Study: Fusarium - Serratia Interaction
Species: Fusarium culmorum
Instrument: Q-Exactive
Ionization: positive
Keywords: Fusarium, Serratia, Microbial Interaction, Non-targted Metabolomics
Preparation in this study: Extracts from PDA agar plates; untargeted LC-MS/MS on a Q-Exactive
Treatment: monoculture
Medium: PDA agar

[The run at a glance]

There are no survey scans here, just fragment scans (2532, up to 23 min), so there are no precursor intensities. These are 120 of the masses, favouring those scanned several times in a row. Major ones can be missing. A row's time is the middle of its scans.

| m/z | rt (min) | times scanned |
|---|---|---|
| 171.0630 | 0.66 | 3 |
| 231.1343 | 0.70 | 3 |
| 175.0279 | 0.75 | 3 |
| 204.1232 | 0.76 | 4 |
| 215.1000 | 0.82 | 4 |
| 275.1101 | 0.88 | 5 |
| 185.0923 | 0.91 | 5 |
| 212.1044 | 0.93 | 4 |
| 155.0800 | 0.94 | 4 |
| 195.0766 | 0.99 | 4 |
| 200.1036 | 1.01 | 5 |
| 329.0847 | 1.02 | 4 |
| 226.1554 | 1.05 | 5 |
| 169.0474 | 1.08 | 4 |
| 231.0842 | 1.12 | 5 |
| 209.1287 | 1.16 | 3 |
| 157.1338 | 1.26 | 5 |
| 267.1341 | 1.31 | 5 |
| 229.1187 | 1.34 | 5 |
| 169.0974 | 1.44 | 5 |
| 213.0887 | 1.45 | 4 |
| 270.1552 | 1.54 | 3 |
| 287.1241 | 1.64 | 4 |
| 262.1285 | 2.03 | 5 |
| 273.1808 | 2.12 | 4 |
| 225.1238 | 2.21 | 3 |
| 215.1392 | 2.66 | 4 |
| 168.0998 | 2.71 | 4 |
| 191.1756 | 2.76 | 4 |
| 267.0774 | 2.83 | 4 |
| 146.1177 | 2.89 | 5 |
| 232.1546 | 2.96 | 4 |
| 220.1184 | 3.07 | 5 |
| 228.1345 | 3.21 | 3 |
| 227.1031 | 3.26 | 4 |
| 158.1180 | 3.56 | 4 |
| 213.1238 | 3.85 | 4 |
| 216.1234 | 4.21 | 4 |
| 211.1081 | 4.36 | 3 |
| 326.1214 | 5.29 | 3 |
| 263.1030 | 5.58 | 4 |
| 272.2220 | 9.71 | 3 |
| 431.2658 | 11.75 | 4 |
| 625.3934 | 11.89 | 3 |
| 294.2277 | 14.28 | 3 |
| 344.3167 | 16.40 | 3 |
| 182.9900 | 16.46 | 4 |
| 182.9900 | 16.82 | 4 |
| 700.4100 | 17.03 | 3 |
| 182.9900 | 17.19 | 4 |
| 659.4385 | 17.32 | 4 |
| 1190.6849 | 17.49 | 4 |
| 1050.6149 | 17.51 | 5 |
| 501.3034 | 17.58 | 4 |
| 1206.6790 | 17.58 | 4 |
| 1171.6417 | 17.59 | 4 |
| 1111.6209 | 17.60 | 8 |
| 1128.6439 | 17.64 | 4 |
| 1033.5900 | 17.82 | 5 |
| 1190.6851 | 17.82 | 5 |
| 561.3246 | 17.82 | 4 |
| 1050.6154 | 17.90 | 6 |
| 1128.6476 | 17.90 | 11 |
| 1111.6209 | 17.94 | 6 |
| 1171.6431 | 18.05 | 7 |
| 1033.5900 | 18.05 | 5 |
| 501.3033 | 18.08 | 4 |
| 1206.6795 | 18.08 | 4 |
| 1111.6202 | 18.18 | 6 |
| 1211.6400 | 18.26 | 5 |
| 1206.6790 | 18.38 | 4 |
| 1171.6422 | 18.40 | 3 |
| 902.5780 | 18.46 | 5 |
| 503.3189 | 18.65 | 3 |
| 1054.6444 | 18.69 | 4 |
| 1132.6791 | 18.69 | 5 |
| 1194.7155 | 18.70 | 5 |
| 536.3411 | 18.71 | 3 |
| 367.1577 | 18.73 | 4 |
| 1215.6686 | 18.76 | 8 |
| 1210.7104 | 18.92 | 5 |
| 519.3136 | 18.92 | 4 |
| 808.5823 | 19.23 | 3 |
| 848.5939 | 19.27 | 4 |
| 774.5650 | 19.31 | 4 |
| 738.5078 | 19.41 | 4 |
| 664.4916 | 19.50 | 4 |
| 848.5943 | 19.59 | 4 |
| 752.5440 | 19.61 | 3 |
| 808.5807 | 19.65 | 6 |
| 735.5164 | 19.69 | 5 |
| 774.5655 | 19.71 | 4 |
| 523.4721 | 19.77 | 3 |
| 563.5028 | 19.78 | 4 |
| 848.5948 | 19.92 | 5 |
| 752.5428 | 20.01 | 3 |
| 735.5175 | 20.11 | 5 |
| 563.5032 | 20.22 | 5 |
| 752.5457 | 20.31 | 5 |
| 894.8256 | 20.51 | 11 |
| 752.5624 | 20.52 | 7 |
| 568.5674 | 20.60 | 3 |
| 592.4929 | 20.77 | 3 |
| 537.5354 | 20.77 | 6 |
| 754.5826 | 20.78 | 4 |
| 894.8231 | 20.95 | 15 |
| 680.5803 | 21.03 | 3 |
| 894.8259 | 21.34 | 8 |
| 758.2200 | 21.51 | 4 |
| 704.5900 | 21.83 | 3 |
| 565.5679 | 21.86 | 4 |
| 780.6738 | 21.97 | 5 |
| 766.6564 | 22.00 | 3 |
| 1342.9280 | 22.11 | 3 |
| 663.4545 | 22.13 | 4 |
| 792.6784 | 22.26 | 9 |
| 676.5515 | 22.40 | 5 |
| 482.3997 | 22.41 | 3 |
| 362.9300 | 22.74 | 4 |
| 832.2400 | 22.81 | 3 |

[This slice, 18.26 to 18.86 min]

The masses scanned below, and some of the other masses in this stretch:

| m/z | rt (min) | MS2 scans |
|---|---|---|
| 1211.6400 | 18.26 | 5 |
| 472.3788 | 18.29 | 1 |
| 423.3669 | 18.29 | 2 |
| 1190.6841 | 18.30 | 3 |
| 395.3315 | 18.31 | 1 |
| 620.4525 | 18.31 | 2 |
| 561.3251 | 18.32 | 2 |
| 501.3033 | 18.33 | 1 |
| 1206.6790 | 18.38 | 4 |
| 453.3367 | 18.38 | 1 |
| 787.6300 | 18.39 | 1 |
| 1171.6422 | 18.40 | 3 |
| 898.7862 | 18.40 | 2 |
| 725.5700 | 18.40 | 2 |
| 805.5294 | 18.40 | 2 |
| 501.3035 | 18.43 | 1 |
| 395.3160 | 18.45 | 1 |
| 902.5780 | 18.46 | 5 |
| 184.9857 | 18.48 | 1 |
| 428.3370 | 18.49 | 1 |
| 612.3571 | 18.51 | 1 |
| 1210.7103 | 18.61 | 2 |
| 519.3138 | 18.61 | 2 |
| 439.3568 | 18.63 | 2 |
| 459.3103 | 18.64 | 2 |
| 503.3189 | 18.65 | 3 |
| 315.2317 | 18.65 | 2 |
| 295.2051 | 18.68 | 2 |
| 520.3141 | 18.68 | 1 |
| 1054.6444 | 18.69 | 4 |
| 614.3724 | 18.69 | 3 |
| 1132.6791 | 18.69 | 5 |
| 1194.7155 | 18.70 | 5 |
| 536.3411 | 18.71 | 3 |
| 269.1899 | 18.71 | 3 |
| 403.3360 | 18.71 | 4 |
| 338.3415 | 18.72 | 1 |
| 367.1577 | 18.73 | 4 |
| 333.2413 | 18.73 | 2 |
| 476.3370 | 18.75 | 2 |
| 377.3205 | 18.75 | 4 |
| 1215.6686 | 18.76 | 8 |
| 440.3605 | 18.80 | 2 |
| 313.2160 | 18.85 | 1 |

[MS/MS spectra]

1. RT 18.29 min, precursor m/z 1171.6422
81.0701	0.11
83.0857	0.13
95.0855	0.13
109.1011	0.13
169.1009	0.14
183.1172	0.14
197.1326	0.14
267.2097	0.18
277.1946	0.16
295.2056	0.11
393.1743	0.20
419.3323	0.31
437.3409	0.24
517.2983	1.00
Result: By mass alone: 169.1009 C13H13+, 109.1011 C8H13+, 95.0855 C7H11+, 83.0857 C6H11+, 81.0701 C6H9+.

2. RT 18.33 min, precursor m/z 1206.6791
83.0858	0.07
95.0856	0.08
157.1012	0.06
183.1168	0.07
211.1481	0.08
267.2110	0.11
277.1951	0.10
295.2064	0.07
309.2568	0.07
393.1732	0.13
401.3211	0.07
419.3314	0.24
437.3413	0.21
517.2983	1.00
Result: C64H104NO16S2+; most likely C32H50O8S as [2M+NH4]+. No structure assigned. Another ion of the same compound would help confirm this.

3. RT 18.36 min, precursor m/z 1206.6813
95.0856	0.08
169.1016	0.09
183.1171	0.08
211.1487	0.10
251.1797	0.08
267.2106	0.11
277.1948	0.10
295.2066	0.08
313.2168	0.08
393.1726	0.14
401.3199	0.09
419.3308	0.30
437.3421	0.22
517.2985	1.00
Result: Best ion formula, uncertain: C64H104NO16S2+. Another ion of the same compound would help confirm this.

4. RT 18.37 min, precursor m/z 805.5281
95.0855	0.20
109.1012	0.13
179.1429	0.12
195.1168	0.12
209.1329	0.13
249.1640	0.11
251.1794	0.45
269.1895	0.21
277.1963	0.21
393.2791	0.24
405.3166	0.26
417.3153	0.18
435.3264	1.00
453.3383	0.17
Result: By mass alone: 109.1012 C8H13+, 95.0855 C7H11+.

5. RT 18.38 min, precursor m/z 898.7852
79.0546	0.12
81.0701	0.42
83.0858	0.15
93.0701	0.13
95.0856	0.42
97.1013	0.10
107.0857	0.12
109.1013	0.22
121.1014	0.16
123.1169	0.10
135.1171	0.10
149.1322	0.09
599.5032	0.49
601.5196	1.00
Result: triacylglycerol; TG 54:5; C57H100O6; [M+NH4]+.

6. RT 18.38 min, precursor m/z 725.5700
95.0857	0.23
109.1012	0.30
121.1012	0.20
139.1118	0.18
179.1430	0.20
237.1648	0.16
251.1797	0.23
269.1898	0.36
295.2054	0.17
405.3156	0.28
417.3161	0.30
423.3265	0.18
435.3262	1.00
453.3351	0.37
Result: By mass alone: 139.1118 C9H15O+, 121.1012 C9H13+, 109.1012 C8H13+, 95.0857 C7H11+. Formula candidates: C46H77O6+, score 0.20.

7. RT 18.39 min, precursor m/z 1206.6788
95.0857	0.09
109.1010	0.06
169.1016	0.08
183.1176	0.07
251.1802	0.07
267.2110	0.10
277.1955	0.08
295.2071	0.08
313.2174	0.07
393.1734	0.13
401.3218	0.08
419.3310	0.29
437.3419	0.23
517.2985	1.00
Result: By mass alone: 169.1016 C13H13+, 109.1010 C8H13+, 95.0857 C7H11+.

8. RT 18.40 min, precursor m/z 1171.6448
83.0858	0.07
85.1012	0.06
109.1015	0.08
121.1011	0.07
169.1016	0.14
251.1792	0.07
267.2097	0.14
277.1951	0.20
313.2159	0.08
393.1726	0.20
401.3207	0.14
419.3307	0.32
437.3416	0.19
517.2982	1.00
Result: By mass alone: 169.1016 C13H13+, 121.1011 C9H13+, 109.1015 C8H13+, 85.1012 C6H13+, 83.0858 C6H11+.

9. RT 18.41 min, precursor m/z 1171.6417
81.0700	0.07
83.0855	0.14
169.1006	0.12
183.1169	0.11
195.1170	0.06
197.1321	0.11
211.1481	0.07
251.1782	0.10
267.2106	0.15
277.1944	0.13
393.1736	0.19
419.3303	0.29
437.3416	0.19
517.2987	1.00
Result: By mass alone: 83.0855 C6H11+, 81.0700 C6H9+.

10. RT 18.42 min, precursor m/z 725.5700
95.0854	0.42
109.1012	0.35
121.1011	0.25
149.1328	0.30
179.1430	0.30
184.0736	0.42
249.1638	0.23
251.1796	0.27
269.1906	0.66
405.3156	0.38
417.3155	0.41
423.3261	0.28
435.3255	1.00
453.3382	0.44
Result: By mass alone: 149.1328 C11H17+, 121.1011 C9H13+, 109.1012 C8H13+, 95.0854 C7H11+. Formula candidates: C46H77O6+, score 0.19.

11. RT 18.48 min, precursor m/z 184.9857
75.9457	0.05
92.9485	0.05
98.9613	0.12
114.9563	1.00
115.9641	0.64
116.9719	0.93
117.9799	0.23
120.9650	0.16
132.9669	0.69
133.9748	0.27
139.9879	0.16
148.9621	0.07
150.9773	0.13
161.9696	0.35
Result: Reads as inorganic or metal-containing ion.

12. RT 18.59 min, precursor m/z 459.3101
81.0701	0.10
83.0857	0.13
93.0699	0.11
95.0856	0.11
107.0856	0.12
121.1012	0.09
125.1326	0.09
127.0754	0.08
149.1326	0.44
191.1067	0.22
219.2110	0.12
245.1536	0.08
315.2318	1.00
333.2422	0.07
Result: [M+H]+ of C28H42O5; a weak lead is Chaxine B, CC(C)C(C)C=CC(C)C1CCC2C(=CC(=O)OC3(C)CCC(O)CC3=O)C(=O)CCC21C or something close to it.
Candidates for C28H42O5 [M+H]+, with the chance of each: Chaxine B, CC(C)C(C)C=CC(C)C1CCC2C(=CC(=O)OC3(C)CCC(O)CC3=O)C(=O)CCC21C (41%); CC(C)C(C)C=CC(C)C1CCC2C(=CC(=O)OC3CCC(C)(O)C(=O)C3)C(=O)CCC21C (16%); other (43%)

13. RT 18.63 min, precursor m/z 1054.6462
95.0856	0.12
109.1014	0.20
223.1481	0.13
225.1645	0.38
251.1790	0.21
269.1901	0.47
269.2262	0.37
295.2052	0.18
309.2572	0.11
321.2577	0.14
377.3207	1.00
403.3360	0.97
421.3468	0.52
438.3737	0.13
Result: By mass alone: 109.1014 C8H13+, 95.0856 C7H11+.

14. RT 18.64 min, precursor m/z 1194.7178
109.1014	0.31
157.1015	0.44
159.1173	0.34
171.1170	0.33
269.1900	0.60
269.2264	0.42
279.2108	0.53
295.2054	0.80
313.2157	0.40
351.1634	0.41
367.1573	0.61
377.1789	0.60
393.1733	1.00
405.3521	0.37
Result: By mass alone: 171.1170 C13H15+, 159.1173 C12H15+, 157.1015 C12H13+, 109.1014 C8H13+.

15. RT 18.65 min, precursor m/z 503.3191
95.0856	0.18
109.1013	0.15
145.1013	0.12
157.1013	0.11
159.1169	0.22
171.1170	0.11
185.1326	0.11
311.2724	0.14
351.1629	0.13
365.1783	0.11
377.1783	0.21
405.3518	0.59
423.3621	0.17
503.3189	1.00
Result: Precursor loses SO3 to 423.3621. By mass alone: 159.1169 C12H15+, 157.1013 C12H13+, 145.1013 C11H13+, 109.1013 C8H13+, 95.0856 C7H11+. Formula candidates: C30H47O4S+, score 0.48.

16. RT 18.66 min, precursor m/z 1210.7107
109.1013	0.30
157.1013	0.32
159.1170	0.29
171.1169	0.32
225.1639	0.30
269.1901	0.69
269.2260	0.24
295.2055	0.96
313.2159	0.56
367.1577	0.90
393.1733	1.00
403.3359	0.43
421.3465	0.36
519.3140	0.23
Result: By mass alone: 171.1169 C13H15+, 159.1170 C12H15+, 157.1013 C12H13+, 109.1013 C8H13+.

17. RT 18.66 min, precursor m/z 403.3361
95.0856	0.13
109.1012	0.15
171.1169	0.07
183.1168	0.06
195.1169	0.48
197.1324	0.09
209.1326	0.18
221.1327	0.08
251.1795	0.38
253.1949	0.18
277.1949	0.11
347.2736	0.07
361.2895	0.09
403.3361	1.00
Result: Precursor loses C3H6 to 361.2895, C4H8 to 347.2736. Best ion formula, uncertain: C30H43+.

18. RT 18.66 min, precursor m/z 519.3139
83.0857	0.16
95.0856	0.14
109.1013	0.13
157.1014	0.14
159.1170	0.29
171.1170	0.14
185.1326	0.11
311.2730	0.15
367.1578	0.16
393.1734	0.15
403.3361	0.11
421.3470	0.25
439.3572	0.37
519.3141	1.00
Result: Precursor loses SO3 to 439.3572. By mass alone: 171.1170 C13H15+, 159.1170 C12H15+, 157.1014 C12H13+, 95.0856 C7H11+, 83.0857 C6H11+. Formula candidates: C30H47O5S+, score 0.81.

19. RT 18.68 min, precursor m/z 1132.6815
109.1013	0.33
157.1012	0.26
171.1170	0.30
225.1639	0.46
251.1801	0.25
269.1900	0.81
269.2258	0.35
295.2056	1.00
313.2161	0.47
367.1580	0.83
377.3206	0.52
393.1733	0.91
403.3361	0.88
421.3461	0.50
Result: By mass alone: 171.1170 C13H15+, 157.1012 C12H13+, 109.1013 C8H13+.

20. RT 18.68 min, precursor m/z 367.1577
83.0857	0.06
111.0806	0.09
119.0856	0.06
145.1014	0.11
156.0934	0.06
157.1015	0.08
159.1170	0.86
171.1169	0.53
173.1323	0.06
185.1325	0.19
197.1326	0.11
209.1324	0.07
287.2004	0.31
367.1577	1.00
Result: Precursor loses SO3 to 287.2004. By mass alone: 171.1169 C13H15+, 159.1170 C12H15+, 157.1015 C12H13+, 145.1014 C11H13+, 111.0806 C7H11O+. Formula candidates: C19H27O5S+, score 0.61.

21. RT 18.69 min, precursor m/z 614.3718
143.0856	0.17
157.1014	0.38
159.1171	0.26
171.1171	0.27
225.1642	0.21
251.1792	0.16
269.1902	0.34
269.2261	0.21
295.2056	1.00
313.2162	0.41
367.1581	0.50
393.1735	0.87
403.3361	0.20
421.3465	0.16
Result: By mass alone: 171.1171 C13H15+, 159.1171 C12H15+, 157.1014 C12H13+, 143.0856 C11H11+.

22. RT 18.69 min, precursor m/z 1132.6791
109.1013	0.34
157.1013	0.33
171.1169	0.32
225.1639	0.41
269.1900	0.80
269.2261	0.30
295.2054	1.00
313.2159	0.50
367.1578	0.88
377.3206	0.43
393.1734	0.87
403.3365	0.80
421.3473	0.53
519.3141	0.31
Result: By mass alone: 171.1169 C13H15+, 157.1013 C12H13+, 109.1013 C8H13+.

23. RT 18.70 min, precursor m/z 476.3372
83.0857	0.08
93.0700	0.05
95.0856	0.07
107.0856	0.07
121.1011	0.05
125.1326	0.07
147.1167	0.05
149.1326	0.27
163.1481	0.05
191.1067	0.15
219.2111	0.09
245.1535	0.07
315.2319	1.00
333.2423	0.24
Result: Best ion formula, uncertain: C28H46NO5+. Likely class: Prenol lipids.

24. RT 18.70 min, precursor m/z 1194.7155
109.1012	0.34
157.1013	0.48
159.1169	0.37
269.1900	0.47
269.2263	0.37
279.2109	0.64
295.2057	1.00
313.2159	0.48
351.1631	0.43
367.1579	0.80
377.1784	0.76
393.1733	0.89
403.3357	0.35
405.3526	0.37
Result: By mass alone: 159.1169 C12H15+, 157.1013 C12H13+, 109.1012 C8H13+.

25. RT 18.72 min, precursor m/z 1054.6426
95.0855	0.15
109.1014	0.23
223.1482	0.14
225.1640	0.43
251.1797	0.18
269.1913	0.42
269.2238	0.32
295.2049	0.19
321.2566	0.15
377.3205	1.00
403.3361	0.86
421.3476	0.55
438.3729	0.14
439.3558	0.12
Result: By mass alone: 109.1014 C8H13+, 95.0855 C7H11+.

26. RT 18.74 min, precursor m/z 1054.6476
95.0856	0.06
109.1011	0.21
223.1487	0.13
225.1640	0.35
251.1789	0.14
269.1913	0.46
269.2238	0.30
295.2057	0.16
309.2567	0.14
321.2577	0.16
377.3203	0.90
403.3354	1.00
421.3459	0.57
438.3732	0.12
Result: By mass alone: 109.1011 C8H13+, 95.0856 C7H11+.

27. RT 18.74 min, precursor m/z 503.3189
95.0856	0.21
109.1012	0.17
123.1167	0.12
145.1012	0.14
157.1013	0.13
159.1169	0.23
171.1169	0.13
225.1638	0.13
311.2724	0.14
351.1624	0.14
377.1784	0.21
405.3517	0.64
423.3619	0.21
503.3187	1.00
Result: Precursor loses SO3 to 423.3619. By mass alone: 171.1169 C13H15+, 159.1169 C12H15+, 145.1012 C11H13+, 109.1012 C8H13+, 95.0856 C7H11+. Formula candidates: C30H47O4S+, score 0.43.

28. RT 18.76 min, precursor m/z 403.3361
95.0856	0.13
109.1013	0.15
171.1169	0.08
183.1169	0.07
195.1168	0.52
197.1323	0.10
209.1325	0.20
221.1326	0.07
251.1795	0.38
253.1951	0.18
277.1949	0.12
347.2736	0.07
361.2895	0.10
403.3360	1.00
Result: Precursor loses C3H6 to 361.2895, C4H8 to 347.2736. Best ion formula, uncertain: C30H43+.

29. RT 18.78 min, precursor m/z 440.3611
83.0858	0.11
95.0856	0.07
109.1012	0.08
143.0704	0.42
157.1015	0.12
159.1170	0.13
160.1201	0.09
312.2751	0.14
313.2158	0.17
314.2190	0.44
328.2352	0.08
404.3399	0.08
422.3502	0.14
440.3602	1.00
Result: Precursor loses H2O to 422.3502, 2 H2O to 404.3399. Best ion formula, uncertain: C30H47O2+. What was isolated is the M+1 isotope of that ion.

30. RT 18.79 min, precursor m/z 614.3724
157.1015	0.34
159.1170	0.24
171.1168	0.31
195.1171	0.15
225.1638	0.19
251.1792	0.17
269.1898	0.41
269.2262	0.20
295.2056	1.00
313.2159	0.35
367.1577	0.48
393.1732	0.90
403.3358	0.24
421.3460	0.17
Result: By mass alone: 171.1168 C13H15+, 159.1170 C12H15+, 157.1015 C12H13+.

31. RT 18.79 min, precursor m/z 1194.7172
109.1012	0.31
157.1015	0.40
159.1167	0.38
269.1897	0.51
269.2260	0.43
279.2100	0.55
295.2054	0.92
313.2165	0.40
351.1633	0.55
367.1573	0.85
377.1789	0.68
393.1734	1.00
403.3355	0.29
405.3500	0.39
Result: By mass alone: 159.1167 C12H15+, 157.1015 C12H13+, 109.1012 C8H13+.

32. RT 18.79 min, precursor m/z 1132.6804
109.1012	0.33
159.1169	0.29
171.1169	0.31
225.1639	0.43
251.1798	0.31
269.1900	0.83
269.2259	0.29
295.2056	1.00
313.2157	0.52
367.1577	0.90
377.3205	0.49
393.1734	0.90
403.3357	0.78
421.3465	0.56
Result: By mass alone: 171.1169 C13H15+, 159.1169 C12H15+, 109.1012 C8H13+.

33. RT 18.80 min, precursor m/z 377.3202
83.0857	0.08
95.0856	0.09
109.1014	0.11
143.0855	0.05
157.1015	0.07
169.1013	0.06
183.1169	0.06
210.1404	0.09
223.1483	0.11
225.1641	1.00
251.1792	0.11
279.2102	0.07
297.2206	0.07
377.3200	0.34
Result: C28H41+; most likely C28H44O2 as [M+H-2H2O]+. No structure assigned. Likely class: Steroids and steroid derivatives.

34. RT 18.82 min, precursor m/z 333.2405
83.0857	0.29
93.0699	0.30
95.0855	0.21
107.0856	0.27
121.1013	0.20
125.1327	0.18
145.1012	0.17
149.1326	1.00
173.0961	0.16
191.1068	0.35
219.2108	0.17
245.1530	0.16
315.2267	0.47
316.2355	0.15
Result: By mass alone: 149.1326 C11H17+, 107.0856 C8H11+, 95.0855 C7H11+, 93.0699 C7H9+, 83.0857 C6H11+.

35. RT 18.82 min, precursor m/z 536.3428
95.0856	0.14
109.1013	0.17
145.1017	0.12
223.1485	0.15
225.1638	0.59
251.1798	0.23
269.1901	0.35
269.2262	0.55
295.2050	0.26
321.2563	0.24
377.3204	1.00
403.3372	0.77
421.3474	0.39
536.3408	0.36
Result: By mass alone: 145.1017 C11H13+, 109.1013 C8H13+, 95.0856 C7H11+.

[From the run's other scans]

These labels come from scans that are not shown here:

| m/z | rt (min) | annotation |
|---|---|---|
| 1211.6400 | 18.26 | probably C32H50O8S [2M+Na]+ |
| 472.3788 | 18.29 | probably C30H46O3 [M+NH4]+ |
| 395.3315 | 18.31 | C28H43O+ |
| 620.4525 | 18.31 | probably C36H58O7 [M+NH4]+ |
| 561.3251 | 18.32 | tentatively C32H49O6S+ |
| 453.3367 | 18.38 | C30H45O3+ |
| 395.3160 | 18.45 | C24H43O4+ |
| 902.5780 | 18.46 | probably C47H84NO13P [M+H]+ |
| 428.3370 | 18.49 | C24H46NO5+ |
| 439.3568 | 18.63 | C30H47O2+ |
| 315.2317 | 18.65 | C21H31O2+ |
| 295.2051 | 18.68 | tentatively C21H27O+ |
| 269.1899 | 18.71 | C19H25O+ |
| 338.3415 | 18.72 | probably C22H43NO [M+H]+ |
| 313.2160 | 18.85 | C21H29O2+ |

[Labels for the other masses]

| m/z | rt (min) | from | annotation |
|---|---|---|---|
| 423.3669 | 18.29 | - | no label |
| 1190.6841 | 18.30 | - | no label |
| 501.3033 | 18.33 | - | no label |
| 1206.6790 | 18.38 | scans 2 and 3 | probably C32H50O8S [2M+NH4]+ |
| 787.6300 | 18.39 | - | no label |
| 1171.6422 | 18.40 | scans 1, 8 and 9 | no label |
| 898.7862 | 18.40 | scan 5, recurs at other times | TG 54:5, C57H100O6 [M+NH4]+ (perhaps background, or a peak's tail) |
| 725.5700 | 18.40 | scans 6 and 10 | no label |
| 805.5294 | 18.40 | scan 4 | no label |
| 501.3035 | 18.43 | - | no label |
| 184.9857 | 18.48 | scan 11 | probably an inorganic or metal-containing ion |
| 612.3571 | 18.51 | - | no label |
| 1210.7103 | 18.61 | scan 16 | no label |
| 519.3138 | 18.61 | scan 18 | no label |
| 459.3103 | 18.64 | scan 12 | tentatively Chaxine B or an isomer, C28H42O5 [M+H]+ |
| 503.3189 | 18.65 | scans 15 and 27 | no label |
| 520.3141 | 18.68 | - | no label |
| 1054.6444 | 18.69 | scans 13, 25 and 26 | no label |
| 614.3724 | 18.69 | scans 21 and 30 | no label |
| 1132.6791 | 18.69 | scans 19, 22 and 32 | no label |
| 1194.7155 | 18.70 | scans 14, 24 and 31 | no label |
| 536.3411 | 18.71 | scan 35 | no label |
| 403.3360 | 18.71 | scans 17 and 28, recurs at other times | tentatively C30H43+ (perhaps background, or a peak's tail) |
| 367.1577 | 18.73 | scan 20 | no label |
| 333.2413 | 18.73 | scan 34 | no label |
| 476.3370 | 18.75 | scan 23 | tentatively C28H46NO5+ |
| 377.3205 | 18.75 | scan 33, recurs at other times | probably C28H44O2 [M+H-2H2O]+ (perhaps background, or a peak's tail) |
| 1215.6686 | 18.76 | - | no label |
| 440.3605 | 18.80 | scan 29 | perhaps an isotope peak of C30H47O2+ |